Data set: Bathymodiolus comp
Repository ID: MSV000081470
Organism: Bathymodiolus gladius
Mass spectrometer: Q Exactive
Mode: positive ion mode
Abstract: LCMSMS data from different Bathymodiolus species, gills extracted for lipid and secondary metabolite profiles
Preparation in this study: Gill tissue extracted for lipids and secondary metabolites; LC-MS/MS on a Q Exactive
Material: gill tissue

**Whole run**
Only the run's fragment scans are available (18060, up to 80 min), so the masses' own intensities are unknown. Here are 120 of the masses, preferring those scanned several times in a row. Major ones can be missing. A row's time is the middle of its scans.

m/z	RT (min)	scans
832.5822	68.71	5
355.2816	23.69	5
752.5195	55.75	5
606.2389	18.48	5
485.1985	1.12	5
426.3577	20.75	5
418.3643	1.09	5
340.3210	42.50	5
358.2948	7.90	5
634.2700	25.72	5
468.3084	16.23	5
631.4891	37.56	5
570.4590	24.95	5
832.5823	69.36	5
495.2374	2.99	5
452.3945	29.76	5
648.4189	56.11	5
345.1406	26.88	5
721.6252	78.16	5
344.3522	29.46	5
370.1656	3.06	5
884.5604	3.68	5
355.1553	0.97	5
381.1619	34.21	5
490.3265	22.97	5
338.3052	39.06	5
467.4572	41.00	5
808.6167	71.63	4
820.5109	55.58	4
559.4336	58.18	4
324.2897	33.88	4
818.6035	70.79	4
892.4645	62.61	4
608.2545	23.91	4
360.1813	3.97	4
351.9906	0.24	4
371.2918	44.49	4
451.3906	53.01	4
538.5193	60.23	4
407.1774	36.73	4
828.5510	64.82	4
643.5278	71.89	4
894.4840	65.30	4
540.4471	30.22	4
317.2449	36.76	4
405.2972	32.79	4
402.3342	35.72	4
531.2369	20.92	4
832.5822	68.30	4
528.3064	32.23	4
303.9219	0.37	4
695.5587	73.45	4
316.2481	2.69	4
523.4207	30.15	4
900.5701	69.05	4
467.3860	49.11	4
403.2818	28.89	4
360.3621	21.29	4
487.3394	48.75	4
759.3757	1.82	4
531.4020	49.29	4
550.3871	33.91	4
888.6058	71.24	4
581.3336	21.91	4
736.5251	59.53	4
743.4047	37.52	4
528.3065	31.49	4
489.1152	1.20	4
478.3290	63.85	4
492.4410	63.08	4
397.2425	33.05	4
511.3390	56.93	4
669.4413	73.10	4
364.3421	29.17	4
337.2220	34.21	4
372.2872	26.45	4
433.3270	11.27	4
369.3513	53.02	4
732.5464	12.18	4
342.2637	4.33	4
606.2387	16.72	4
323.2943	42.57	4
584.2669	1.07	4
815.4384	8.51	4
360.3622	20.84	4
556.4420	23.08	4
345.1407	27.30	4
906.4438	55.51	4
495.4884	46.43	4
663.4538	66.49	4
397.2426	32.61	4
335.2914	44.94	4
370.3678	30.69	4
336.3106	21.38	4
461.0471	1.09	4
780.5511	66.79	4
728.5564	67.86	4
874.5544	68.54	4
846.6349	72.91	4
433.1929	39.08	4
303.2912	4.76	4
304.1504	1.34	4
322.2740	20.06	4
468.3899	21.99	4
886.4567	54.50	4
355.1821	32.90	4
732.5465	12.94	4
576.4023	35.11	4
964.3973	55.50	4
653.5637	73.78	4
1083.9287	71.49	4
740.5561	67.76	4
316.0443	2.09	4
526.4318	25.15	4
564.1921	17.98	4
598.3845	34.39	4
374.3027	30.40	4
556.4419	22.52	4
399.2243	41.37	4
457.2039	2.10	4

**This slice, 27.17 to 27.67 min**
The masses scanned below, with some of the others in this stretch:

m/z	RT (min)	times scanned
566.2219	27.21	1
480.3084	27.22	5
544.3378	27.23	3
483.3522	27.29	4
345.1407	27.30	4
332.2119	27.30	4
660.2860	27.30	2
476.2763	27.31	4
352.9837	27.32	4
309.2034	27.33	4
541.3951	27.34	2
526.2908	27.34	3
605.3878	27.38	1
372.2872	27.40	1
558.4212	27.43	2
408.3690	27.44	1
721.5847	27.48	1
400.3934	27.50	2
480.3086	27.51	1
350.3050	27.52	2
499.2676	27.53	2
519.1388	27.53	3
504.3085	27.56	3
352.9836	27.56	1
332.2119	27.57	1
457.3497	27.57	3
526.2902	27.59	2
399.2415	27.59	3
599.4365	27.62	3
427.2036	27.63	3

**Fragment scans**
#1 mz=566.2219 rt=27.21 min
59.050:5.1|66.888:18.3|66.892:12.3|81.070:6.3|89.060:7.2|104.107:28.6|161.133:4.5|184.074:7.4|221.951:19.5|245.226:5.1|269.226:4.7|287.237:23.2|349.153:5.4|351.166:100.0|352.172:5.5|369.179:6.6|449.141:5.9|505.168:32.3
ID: Low-mass fragments fit 104.107 C5H14NO+, 89.060 C4H9O2+, 81.070 C6H9+, 59.050 C3H7O+. Commonly read as 104.107 (choline), though other structures fit.

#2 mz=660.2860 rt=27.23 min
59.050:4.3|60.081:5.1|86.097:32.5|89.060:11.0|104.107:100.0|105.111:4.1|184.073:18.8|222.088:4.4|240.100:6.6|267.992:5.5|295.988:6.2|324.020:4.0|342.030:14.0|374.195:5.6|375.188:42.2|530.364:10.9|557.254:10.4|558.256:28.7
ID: Low-mass fragments fit 104.107 C5H14NO+, 89.060 C4H9O2+, 86.097 C5H12N+, 60.081 C3H10N+. Commonly read as 104.107 (choline), though other structures fit.

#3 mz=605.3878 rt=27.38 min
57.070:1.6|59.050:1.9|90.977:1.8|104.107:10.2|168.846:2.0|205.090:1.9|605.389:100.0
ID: Low-mass fragments fit 104.107 C5H14NO+, 59.050 C3H7O+, 57.070 C4H9+. Commonly read as 104.107 (choline), though other structures fit.

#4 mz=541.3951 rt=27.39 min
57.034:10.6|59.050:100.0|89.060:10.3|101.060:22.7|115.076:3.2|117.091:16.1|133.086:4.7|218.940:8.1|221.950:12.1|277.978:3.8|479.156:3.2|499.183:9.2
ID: [M+H]+ of C27H56O10; probably PPG (9), CC(O)COC(C)COC(C)COC(C)COC(C)COC(C)COC(C)COC(C)COC(C)CO or a near isomer. Estimated probability 0.77.
Possible structures for C27H56O10 [M+H]+ (probability):
  0.50 PPG (9), CC(O)COC(C)COC(C)COC(C)COC(C)COC(C)COC(C)COC(C)COC(C)CO
  0.50 something else
Peak formulas, by exact mass:
  57.034 C3H5O+
  59.050 C3H7O+
  89.060 C4H9O2+
  101.060 C5H9O2+
  117.091 C6H13O2+
  133.086 C6H13O3+

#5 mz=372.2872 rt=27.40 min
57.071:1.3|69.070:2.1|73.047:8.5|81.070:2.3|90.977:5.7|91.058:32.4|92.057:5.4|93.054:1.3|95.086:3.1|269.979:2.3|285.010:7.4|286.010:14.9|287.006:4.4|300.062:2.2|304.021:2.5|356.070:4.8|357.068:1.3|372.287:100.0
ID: Ion formula C22H39NNaO2+; adduct and structure open. This ion alone may not settle the call.

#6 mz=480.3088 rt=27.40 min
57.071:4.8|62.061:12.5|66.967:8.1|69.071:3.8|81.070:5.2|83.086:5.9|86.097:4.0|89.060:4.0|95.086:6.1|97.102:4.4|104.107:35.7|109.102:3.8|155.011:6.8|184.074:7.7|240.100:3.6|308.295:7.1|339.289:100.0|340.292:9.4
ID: Ion formula C23H47NO7P+; adduct and structure open.

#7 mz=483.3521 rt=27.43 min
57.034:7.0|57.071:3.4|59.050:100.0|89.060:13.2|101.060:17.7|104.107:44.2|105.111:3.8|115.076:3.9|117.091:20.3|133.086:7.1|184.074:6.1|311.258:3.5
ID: [M+H]+ of C24H50O9; a weak lead is CC(O)COC(C)COC(C)COC(C)COCC(C)OCC(C)OCC(C)OCC(C)O or something close to it. Estimated probability 0.50.
Peak formulas, by exact mass:
  57.034 C3H5O+
  59.050 C3H7O+
  89.060 C4H9O2+
  101.060 C5H9O2+
  117.091 C6H13O2+
  133.086 C6H13O3+

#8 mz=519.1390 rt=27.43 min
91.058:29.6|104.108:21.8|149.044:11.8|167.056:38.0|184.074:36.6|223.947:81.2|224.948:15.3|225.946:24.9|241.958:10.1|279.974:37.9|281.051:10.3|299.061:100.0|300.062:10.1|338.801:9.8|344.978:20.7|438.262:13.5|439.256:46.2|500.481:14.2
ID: Low-mass fragments fit 104.108 C5H14NO+. Commonly read as 104.108 (choline), though other structures fit.

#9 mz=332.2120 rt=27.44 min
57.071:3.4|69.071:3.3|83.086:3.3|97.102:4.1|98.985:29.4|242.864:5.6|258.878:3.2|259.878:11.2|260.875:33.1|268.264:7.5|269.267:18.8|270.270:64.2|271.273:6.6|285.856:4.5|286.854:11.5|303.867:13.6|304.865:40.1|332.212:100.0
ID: Low-mass fragments fit 97.102 C7H13+, 83.086 C6H11+.

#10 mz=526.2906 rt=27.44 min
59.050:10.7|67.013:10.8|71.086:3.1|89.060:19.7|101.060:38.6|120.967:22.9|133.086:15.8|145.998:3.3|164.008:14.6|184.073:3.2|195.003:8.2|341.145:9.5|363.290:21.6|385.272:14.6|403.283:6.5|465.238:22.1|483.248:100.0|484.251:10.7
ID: Ion formula C25H46NNaO7P+; adduct and structure open. Estimated probability 0.95.
Peak formulas, by exact mass:
  59.050 C3H7O+
  101.060 C5H9O2+
  164.008 C2H8NNaO4P+
  195.003 C3H9NaO6P+
  363.290 C23H39O3+
  385.272 C23H38NaO3+
  403.283 C23H40NaO4+
  465.238 C23H39NaO6P+ (C2H7NO lost)

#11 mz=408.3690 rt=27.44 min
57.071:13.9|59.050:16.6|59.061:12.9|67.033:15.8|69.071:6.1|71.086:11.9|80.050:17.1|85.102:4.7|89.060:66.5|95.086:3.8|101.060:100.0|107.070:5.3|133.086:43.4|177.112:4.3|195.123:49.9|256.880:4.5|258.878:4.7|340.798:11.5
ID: Likely formula C22H46O5 ([M+NH4]+, ion C22H50NO5+). Estimated probability 0.89.
Possible structures for C22H46O5 [M+NH4]+ (probability):
  0.45 2-[2-[2-(2-tetradecoxyethoxy)ethoxy]ethoxy]ethanol, CCCCCCCCCCCCCCOCCOCCOCCOCCO
  0.55 something else
Peak formulas, by exact mass:
  57.071 C4H9+
  59.050 C3H7O+
  69.071 C5H9+
  71.086 C5H11+
  85.102 C6H13+
  101.060 C5H9O2+
  107.070 C4H11O3+
  195.123 C8H19O5+

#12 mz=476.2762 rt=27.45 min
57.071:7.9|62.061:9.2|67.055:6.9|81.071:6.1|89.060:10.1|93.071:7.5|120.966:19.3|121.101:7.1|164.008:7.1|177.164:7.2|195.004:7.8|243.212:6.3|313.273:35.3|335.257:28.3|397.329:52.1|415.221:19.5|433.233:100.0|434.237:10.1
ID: A weak lead: LPE 16:0, C21H44NO7P, [M+Na]+. Estimated probability 0.67.
Peak formulas, by exact mass:
  57.071 C4H9+
  62.061 C2H8NO+
  67.055 C5H7+
  81.071 C6H9+
  89.060 C4H9O2+
  93.071 C7H9+
  121.101 C9H13+
  164.008 C2H8NNaO4P+
  177.164 C13H21+
  195.004 C3H9NaO6P+
  243.212 C18H27+
  335.257 C19H36NaO3+
  433.233 C19H39NaO7P+ (C2H5N lost)

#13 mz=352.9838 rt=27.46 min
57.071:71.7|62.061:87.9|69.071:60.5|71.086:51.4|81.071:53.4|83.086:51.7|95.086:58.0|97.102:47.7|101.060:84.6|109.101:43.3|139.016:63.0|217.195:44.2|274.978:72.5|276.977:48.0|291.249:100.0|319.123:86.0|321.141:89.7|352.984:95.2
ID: Low-mass fragments fit 109.101 C8H13+, 101.060 C5H9O2+, 97.102 C7H13+, 95.086 C7H11+, 83.086 C6H11+, 81.071 C6H9+, 71.086 C5H11+, 69.071 C5H9+.

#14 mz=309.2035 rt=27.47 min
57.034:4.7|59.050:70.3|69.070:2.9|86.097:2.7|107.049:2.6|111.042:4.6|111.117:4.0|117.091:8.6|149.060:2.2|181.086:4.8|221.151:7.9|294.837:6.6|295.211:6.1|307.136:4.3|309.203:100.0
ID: Tentatively 2,2,4-Trimethyl-1,3-pentadienol diisobutyrate, CC(C)C(=O)OCC(C)(C)C(OC(=O)C(C)C)C(C)C (C16H30O4, [M+Na]+). Estimated probability 0.52.
Possible structures for C16H30O4 [M+Na]+ (probability):
  0.52 2,2,4-Trimethyl-1,3-pentadienol diisobutyrate, CC(C)C(=O)OCC(C)(C)C(OC(=O)C(C)C)C(C)C
  0.48 something else
Peak formulas, by exact mass:
  57.034 C3H5O+
  59.050 C3H7O+
  69.070 C5H9+
  111.042 C4H8NaO2+
  111.117 C8H15+
  117.091 C6H13O2+
  221.151 C12H22NaO2+ (C4H8O2 lost)
  309.203 C16H30NaO4+ precursor

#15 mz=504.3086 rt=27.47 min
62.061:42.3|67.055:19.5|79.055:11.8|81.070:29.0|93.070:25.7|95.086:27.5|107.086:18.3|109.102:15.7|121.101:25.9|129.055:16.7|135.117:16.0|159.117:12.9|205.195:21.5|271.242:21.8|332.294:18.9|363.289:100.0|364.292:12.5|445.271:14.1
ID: Level 3: LPE 20:3 | C25H46NO7P | [M+H]+. The chain is known only by its carbons and double bonds.
Peak formulas, by exact mass:
  62.061 C2H8NO+
  67.055 C5H7+
  79.055 C6H7+
  81.070 C6H9+
  93.070 C7H9+
  95.086 C7H11+
  107.086 C8H11+
  109.102 C8H13+
  121.101 C9H13+
  129.055 C6H9O3+
  135.117 C10H15+
  159.117 C12H15+
  205.195 C15H25+
  271.242 C20H31+

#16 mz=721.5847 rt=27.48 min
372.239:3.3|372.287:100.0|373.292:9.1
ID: Ion formula C44H78N2NaO4+; adduct and structure open. This ion alone may not settle the call.

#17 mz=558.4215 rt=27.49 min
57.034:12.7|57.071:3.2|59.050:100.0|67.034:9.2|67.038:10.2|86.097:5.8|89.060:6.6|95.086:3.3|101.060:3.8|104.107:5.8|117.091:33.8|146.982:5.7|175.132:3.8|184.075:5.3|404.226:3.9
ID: Tentatively PPG (9), CC(O)COC(C)COC(C)COC(C)COC(C)COC(C)COC(C)COC(C)COC(C)CO (C27H56O10, [M+NH4]+). Estimated probability 0.56.
Possible structures for C27H56O10 [M+NH4]+ (probability):
  0.56 PPG (9), CC(O)COC(C)COC(C)COC(C)COC(C)COC(C)COC(C)COC(C)COC(C)CO
  0.44 something else
Peak formulas, by exact mass:
  57.034 C3H5O+
  59.050 C3H7O+
  89.060 C4H9O2+
  117.091 C6H13O2+

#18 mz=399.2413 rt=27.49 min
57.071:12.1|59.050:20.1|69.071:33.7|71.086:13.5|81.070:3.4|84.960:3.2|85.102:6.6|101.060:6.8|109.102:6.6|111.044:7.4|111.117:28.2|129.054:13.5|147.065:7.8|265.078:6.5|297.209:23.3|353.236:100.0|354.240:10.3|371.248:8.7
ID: Mass differences fit CH2O2 to 353.236. Low-mass fragments fit 147.065 C6H11O4+, 111.117 C8H15+, 111.044 C6H7O2+, 109.102 C8H13+, 101.060 C5H9O2+, 85.102 C6H13+, 71.086 C5H11+, 69.071 C5H9+, 57.071 C4H9+. Candidate ion formulas, none certain: C18H39O7S+, score 0.13.

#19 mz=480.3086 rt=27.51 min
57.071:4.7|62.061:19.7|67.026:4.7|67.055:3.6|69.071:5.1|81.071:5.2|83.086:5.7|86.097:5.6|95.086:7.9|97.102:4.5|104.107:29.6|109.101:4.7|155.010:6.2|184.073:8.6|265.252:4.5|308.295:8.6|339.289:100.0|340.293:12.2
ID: Ion formula C23H47NO7P+; adduct and structure open.

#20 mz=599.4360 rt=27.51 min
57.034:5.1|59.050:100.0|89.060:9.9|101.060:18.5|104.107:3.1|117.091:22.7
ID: [M+H]+ of C30H62O11; a weak lead is CC(O)COC(C)COC(C)COC(C)COC(C)COCC(C)OCC(C)OCC(C)OCC(C)OCC(C)O or something close to it. Estimated probability 0.52.
Peak formulas, by exact mass:
  57.034 C3H5O+
  59.050 C3H7O+
  89.060 C4H9O2+
  101.060 C5H9O2+
  117.091 C6H13O2+

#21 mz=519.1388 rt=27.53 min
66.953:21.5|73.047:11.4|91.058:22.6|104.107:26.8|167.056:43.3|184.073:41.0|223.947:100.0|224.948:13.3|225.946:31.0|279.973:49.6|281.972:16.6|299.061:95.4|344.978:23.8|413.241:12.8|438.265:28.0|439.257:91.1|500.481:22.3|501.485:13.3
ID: Likely siloxane background ion. This scan alone may not settle the call. Estimated probability 0.93.

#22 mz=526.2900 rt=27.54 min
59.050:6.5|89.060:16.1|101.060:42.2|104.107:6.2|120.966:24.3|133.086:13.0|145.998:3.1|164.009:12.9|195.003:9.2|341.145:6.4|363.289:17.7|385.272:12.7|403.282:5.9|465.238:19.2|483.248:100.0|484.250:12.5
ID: Lipid LPE 20:3 (C25H46NO7P, [M+Na]+); chains and positions are not fixed. Estimated probability 0.94.
Peak formulas, by exact mass:
  59.050 C3H7O+
  101.060 C5H9O2+
  104.107 C5H14NO+
  164.009 C2H8NNaO4P+
  195.003 C3H9NaO6P+
  385.272 C23H38NaO3+
  465.238 C23H39NaO6P+ (C2H7NO lost)
  483.248 C23H41NaO7P+ (C2H5N lost)

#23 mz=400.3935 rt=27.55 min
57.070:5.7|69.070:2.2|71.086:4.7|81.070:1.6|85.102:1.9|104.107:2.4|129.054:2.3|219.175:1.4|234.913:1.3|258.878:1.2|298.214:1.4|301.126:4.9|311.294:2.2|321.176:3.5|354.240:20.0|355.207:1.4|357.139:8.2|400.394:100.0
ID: Low-mass fragments fit 104.107 C5H14NO+, 85.102 C6H13+, 81.070 C6H9+, 71.086 C5H11+, 69.070 C5H9+, 57.070 C4H9+.

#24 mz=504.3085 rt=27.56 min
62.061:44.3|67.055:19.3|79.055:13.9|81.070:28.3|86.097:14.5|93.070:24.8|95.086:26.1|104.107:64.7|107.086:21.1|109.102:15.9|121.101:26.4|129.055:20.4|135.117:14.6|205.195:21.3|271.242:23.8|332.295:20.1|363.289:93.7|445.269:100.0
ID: Lipid: LPE 20:3 (C25H46NO7P, [M+H]+). Double-bond position and branching are not determined.
Peak formulas, by exact mass:
  62.061 C2H8NO+
  67.055 C5H7+
  79.055 C6H7+
  81.070 C6H9+
  93.070 C7H9+
  95.086 C7H11+
  107.086 C8H11+
  109.102 C8H13+
  121.101 C9H13+
  129.055 C6H9O3+
  135.117 C10H15+
  205.195 C15H25+
  332.295 C22H38NO+

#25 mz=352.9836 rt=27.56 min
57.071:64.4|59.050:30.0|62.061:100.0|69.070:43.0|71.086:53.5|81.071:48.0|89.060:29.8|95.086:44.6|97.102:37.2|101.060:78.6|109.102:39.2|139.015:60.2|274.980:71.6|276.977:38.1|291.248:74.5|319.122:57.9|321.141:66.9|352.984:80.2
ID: Low-mass fragments fit 109.102 C8H13+, 101.060 C5H9O2+, 97.102 C7H13+, 95.086 C7H11+, 89.060 C4H9O2+, 81.071 C6H9+, 71.086 C5H11+, 69.070 C5H9+. Commonly read as 89.060 (polyethylene glycol unit), though other structures fit.

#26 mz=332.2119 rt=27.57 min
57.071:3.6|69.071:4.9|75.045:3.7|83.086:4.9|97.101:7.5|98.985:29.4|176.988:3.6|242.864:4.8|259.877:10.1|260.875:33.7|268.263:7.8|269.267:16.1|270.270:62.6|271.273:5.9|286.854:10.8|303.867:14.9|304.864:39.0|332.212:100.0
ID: Low-mass fragments fit 97.101 C7H13+, 83.086 C6H11+, 75.045 C3H7O2+, 69.071 C5H9+.

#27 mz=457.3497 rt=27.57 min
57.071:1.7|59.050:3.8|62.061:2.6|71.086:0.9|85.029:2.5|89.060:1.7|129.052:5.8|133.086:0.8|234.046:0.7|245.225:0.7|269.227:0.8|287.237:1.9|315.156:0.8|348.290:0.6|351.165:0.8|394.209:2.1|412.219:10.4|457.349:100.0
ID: Low-mass fragments fit 89.060 C4H9O2+, 85.029 C4H5O2+, 71.086 C5H11+, 62.061 C2H8NO+. Commonly read as 89.060 (polyethylene glycol unit), though other structures fit.

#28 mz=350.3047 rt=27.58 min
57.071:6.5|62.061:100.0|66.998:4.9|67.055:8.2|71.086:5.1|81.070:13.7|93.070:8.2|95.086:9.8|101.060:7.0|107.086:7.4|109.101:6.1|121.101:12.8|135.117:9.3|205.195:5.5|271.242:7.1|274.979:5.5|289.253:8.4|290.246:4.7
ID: N-acylethanolamine; NAE 20:3; C22H39NO2; [M+H]+. The chain is known only by its carbons and double bonds.
Peak formulas, by exact mass:
  57.071 C4H9+
  62.061 C2H8NO+
  67.055 C5H7+
  71.086 C5H11+
  81.070 C6H9+
  93.070 C7H9+
  95.086 C7H11+
  101.060 C5H9O2+
  107.086 C8H11+
  109.101 C8H13+
  121.101 C9H13+
  135.117 C10H15+
  205.195 C15H25+
  289.253 C20H33O+ (C2H7NO lost)

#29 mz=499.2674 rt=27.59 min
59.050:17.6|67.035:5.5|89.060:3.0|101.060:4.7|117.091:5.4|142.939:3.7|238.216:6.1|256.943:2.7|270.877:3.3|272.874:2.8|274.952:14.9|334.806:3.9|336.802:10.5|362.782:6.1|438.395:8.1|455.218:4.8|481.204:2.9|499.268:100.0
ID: Low-mass fragments fit 117.091 C6H13O2+, 101.060 C5H9O2+, 89.060 C4H9O2+. Commonly read as 89.060 (polyethylene glycol unit), though other structures fit.

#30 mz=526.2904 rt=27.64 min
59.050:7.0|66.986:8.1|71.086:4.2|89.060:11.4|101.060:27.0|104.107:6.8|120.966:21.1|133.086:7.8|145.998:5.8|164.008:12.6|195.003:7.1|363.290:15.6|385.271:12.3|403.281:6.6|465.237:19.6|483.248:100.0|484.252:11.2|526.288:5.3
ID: Lipid LPE 20:3 (C25H46NO7P, [M+Na]+); chains and positions are not fixed. Estimated probability 0.94.
Peak formulas, by exact mass:
  59.050 C3H7O+
  71.086 C5H11+
  101.060 C5H9O2+
  104.107 C5H14NO+
  145.998 C2H6NNaO3P+
  164.008 C2H8NNaO4P+
  195.003 C3H9NaO6P+
  363.290 C23H39O3+
  483.248 C23H41NaO7P+ (C2H5N lost)
  526.288 C25H46NNaO7P+ precursor

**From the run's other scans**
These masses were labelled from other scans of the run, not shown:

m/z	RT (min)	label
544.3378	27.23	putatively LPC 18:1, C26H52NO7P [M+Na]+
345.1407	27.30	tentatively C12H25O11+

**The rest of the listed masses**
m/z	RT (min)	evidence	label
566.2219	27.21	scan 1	unknown
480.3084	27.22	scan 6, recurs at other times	probably C23H47NO7P+ (perhaps background, or a peak's tail)
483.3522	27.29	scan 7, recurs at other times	tentatively CC(O)COC(C)COC(C)COC(C)COCC(C)OCC(C)OCC(C)OCC(C)O or an isomer, C24H50O9 [M+H]+ (perhaps background, or a peak's tail)
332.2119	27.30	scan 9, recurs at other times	unknown (perhaps background, or a peak's tail)
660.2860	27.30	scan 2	unknown
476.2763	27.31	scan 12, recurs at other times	tentatively LPE 16:0, C21H44NO7P [M+Na]+ (perhaps background, or a peak's tail)
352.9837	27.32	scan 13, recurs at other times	unknown (perhaps background, or a peak's tail)
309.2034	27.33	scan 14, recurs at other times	tentatively 2,2,4-Trimethyl-1,3-pentadienol diisobutyrate, C16H30O4 [M+Na]+, usually a lab contaminant (perhaps background, or a peak's tail)
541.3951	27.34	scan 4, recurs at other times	likely PPG (9) or an isomer, C27H56O10 [M+H]+, usually a lab contaminant (perhaps background, or a peak's tail)
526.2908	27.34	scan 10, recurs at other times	C25H46NNaO7P+ (perhaps background, or a peak's tail)
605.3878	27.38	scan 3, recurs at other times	unknown (perhaps background, or a peak's tail)
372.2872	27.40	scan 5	probably C22H39NNaO2+
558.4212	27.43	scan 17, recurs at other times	tentatively PPG (9), C27H56O10 [M+NH4]+, usually a lab contaminant (perhaps background, or a peak's tail)
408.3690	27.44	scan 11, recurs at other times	probably C22H46O5 [M+NH4]+ (perhaps background, or a peak's tail)
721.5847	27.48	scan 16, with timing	probably [2M+Na]+ of the molecule that gives 350.3050 (NAE 20:3)
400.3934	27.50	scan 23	unknown
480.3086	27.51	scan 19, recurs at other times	probably C23H47NO7P+ (perhaps background, or a peak's tail)
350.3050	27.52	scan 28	NAE 20:3, C22H39NO2 [M+H]+
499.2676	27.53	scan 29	unknown
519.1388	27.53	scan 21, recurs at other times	probably a siloxane background ion (perhaps background, or a peak's tail)
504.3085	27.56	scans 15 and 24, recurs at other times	LPE 20:3, C25H46NO7P [M+H]+ (perhaps background, or a peak's tail)
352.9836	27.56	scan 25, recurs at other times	unknown (perhaps background, or a peak's tail)
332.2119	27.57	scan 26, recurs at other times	unknown (perhaps background, or a peak's tail)
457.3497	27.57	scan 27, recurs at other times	unknown (perhaps background, or a peak's tail)
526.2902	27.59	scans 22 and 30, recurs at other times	LPE 20:3, C25H46NO7P [M+Na]+ (perhaps background, or a peak's tail)
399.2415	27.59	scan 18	unknown
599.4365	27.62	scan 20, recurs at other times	tentatively CC(O)COC(C)COC(C)COC(C)COC(C)COCC(C)OCC(C)OCC(C)OCC(C)OCC(C)O or an isomer, C30H62O11 [M+H]+, usually a lab contaminant (perhaps background, or a peak's tail)
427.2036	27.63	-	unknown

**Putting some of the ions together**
- At 27.52 min, 2 masses probably come from one molecule, NAE 20:3 (C22H39NO2): 350.3050 [M+H]+ and 721.5847 [2M+Na]+.